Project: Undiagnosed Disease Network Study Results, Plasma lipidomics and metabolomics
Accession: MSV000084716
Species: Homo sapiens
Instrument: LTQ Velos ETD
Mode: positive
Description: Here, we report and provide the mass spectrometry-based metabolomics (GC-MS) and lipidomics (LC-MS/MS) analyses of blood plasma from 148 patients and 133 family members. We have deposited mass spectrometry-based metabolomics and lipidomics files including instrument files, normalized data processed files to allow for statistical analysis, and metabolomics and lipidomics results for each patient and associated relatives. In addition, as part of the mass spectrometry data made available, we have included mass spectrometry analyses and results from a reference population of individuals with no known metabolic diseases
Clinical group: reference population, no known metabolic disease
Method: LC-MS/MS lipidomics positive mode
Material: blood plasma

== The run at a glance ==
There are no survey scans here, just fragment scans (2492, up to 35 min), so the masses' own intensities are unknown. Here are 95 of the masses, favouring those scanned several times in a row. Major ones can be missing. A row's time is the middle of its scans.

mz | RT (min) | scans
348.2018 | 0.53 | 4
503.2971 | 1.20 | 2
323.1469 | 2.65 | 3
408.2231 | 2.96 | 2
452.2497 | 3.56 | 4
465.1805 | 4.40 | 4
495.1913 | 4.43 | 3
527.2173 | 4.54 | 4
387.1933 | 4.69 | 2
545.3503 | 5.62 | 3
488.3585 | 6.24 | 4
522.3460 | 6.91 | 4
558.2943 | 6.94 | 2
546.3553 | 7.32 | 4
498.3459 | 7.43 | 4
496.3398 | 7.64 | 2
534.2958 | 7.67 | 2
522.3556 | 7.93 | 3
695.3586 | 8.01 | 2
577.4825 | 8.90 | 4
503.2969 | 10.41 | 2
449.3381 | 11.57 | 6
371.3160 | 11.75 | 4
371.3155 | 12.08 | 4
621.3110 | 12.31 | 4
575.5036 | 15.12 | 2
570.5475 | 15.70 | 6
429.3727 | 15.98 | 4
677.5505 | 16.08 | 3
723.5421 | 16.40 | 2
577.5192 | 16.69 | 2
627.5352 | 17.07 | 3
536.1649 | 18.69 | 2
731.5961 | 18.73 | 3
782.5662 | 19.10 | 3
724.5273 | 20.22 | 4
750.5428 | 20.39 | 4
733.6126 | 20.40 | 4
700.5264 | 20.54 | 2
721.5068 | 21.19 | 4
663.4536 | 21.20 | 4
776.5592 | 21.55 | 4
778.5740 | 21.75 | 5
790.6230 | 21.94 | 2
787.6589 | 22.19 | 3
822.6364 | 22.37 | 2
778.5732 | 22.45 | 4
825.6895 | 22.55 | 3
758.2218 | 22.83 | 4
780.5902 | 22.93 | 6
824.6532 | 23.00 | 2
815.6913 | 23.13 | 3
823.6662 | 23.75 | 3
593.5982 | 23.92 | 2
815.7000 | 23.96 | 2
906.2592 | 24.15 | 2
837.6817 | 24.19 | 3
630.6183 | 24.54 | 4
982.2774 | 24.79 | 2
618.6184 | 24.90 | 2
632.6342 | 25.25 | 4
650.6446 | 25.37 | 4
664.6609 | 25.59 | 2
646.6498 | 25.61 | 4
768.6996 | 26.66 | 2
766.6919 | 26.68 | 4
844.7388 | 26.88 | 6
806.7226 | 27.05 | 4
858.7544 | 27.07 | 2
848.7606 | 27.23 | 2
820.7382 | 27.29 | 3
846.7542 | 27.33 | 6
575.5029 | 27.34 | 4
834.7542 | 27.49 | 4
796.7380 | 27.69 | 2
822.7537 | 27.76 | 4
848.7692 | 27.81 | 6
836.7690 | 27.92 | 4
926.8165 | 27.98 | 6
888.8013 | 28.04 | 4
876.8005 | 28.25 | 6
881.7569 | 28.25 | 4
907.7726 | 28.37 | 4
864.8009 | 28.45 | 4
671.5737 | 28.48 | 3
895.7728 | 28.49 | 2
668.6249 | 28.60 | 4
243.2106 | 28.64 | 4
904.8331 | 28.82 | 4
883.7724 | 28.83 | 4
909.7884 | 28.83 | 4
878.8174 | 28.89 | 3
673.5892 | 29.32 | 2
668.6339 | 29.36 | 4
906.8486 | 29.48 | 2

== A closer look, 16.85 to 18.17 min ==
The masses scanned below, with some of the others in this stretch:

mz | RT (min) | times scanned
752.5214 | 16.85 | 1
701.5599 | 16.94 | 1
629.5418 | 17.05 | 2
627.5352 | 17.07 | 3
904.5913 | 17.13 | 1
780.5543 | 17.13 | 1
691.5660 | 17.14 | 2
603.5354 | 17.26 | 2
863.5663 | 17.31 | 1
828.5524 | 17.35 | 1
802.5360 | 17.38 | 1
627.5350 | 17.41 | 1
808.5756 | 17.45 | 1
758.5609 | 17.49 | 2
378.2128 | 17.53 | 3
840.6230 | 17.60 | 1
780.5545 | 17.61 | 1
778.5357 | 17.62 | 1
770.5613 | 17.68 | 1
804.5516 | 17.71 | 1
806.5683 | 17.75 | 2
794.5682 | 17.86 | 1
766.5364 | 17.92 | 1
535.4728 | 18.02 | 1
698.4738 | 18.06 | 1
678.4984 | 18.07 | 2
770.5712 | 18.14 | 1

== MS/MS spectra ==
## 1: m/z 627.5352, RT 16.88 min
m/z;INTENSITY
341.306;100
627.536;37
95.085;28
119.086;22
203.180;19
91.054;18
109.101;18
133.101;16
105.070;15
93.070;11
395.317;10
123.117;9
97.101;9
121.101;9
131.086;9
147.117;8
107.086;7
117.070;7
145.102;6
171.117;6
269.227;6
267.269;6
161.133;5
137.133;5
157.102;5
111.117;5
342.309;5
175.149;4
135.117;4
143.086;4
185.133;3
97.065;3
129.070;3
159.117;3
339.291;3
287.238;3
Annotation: Tentative composition C41H71O4+.
Annotated peaks:
- 91.054 = C7H7+
- 93.070 = C7H9+
- 95.085 = C7H11+
- 97.101 = C7H13+
- 105.070 = C8H9+
- 107.086 = C8H11+
- 109.101 = C8H13+
- 111.117 = C8H15+
- 117.070 = C9H9+
- 119.086 = C9H11+
- 121.101 = C9H13+
- 123.117 = C9H15+
- 131.086 = C10H11+
- 133.101 = C10H13+
- 135.117 = C10H15+
- 137.133 = C10H17+
- 145.102 = C11H13+
- 147.117 = C11H15+
- 157.102 = C12H13+
- 161.133 = C12H17+
- 171.117 = C13H15+
- 175.149 = C13H19+
- 203.180 = C15H23+
- 267.269 = C18H35O+
- 269.227 = C20H29+
- 341.306 = C21H41O3+
- 395.317 = C24H43O4+
- 627.536 = C41H71O4+ (precursor)

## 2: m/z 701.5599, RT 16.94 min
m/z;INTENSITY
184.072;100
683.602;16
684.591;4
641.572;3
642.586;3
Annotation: sphingomyelin; SM 34:2;O2; C39H77N2O6P; [M+H]+. Sum composition; the individual chains are not resolved.

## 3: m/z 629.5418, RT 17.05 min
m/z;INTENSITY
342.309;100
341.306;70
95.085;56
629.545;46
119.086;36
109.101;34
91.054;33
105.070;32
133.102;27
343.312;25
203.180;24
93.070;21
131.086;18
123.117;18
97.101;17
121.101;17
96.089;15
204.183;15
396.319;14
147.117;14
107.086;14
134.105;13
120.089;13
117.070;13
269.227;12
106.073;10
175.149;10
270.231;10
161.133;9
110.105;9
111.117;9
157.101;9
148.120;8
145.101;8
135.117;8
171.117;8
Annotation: Tentative composition C41H71O4+. Likely class: Glycerolipids. What was isolated is the M+2 isotope of that ion.

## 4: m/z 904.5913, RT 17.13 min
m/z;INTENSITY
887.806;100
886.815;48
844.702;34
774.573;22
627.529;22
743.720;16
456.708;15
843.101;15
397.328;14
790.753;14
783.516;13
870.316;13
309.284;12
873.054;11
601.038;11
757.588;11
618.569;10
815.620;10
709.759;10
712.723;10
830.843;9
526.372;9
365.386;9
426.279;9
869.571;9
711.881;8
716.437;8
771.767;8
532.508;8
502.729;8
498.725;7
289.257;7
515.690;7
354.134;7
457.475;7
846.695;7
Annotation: Tentative composition C47H87NO13P+.

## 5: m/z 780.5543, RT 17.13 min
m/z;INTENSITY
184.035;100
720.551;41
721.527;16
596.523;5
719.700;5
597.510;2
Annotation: Tentative composition C44H79NO8P+.

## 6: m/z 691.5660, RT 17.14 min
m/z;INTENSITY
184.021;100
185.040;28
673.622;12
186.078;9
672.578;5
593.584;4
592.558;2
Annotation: Likely inorganic or metal-containing ion. This scan alone may not settle the call.

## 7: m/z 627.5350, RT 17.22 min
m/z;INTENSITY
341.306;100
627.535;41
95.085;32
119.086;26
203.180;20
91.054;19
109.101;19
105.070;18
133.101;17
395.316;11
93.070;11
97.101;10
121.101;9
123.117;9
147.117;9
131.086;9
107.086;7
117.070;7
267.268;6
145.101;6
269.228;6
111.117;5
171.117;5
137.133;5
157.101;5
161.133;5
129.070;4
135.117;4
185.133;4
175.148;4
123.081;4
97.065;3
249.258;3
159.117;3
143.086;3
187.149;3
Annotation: Tentative composition C41H71O4+.
Annotated peaks:
- 91.054 = C7H7+
- 93.070 = C7H9+
- 95.085 = C7H11+
- 97.101 = C7H13+
- 105.070 = C8H9+
- 107.086 = C8H11+
- 109.101 = C8H13+
- 111.117 = C8H15+
- 117.070 = C9H9+
- 119.086 = C9H11+
- 121.101 = C9H13+
- 123.117 = C9H15+
- 129.070 = C10H9+
- 131.086 = C10H11+
- 133.101 = C10H13+
- 137.133 = C10H17+
- 145.101 = C11H13+
- 147.117 = C11H15+
- 157.101 = C12H13+
- 161.133 = C12H17+
- 171.117 = C13H15+
- 203.180 = C15H23+
- 267.268 = C18H35O+
- 269.228 = C20H29+
- 341.306 = C21H41O3+
- 395.316 = C24H43O4+
- 627.535 = C41H71O4+ (precursor)

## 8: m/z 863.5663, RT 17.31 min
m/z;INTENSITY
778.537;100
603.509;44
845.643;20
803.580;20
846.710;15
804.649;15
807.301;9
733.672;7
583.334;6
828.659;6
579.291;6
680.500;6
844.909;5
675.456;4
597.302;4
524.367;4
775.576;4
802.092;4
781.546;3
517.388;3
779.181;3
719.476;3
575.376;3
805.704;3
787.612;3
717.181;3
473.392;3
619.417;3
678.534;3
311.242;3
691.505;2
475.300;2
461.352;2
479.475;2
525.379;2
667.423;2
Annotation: A weak lead: PI 36:2, C45H83O13P, [M+H]+. This scan alone may not settle the call.
Annotated peaks:
- 579.291 = C27H48O11P+
- 603.509 = C35H72O5P+

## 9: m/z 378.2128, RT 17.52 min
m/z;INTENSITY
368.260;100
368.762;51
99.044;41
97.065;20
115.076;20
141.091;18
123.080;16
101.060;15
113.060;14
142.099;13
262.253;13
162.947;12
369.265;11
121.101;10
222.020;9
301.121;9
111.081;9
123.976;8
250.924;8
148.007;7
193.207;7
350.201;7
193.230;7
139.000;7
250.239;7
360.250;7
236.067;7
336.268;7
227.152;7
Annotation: Tentative composition C17H32NO8+. This scan alone may not settle the call.

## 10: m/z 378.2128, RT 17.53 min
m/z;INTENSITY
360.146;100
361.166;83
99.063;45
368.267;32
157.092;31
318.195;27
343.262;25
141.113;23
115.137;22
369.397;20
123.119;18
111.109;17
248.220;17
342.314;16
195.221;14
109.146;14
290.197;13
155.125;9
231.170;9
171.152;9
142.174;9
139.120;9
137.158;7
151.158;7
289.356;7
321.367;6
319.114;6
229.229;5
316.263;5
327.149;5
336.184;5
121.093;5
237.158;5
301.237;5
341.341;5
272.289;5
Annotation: Tentative composition C17H32NO8+. This scan alone may not settle the call.

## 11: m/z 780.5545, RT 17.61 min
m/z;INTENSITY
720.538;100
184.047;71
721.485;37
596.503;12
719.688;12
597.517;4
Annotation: The ion is C44H79NO8P+. This scan alone may not settle the call.

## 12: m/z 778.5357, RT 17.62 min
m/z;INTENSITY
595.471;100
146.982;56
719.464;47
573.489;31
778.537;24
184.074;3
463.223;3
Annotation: Tentative composition C42H78NNaO8P+. Likely class: Glycerophospholipids.
Annotated peaks:
- 146.982 = C2H5NaO4P+
- 573.489 = C37H65O4+
- 719.464 = C39H69NaO8P+ (C3H9N lost)
- 778.537 = C42H78NNaO8P+ (precursor)

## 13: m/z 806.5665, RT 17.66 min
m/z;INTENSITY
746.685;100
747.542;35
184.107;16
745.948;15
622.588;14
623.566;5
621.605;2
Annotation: Tentative composition C46H81NO8P+. This scan alone may not settle the call. Some main peaks are unassigned, so the spectrum may be mixed.

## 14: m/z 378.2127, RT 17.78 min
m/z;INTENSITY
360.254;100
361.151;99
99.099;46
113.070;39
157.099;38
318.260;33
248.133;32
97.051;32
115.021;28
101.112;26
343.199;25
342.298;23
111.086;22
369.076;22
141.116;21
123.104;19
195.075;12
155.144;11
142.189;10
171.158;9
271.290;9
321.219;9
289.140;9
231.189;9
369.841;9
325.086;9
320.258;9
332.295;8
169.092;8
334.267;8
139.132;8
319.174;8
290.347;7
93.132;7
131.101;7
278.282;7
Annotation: Tentative composition C17H32NO8+. This scan alone may not settle the call.

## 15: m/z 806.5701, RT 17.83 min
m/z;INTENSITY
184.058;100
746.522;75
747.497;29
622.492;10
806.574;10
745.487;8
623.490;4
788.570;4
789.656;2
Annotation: Tentative composition C46H81NO8P+. This scan alone may not settle the call.
Annotated peaks:
- 746.522 = C44H75O7P+•
- 747.497 = C43H72O8P+ (C3H9N lost)
- 806.574 = C46H81NO8P+ (precursor)

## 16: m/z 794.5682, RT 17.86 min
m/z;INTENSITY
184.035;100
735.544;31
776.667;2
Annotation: Tentative composition C45H81NO8P+. This scan alone may not settle the call.

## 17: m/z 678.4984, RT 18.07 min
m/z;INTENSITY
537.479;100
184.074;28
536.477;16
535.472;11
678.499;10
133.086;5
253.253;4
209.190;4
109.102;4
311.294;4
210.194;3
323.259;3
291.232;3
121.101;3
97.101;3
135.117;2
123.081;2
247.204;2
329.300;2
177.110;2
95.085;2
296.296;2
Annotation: Tentative composition C36H71NO8P+. What was isolated is the M+2 isotope of that ion.

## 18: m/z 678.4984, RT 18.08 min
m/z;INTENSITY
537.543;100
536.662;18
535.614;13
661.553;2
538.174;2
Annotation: Likely inorganic or metal-containing ion. This scan alone may not settle the call.

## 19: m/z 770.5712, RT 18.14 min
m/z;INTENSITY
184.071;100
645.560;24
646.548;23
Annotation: Tentative composition C43H81NO8P+.

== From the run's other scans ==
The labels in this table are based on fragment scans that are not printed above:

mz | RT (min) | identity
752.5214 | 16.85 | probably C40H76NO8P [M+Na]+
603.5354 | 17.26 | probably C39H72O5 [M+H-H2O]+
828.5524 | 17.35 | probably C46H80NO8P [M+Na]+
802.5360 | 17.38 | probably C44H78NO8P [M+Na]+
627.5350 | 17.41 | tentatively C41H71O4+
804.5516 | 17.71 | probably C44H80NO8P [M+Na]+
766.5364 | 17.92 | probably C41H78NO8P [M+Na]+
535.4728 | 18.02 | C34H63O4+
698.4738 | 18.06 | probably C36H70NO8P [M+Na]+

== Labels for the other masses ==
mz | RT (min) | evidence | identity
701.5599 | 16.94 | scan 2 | SM 34:2;O2, C39H77N2O6P [M+H]+
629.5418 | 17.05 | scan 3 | perhaps an isotope peak of C41H71O4+
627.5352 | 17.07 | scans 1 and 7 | tentatively C41H71O4+
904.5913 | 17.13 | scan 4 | tentatively C47H87NO13P+
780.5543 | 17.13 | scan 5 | tentatively C44H79NO8P+
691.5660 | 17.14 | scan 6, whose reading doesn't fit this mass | unknown
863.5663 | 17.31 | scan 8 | tentatively PI 36:2, C45H83O13P [M+H]+
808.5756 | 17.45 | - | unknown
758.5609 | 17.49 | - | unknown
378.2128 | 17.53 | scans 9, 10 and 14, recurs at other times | tentatively C17H32NO8+ (perhaps background, or a peak's tail)
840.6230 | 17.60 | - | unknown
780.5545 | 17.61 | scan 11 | probably C44H79NO8P+
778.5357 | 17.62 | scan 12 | tentatively C42H78NNaO8P+
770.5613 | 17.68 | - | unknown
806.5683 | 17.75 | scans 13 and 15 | tentatively C46H81NO8P+ (the spectrum may be mixed)
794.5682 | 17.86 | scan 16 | tentatively C45H81NO8P+
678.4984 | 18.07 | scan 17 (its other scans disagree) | perhaps an isotope peak of C36H71NO8P+
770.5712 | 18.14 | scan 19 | tentatively C43H81NO8P+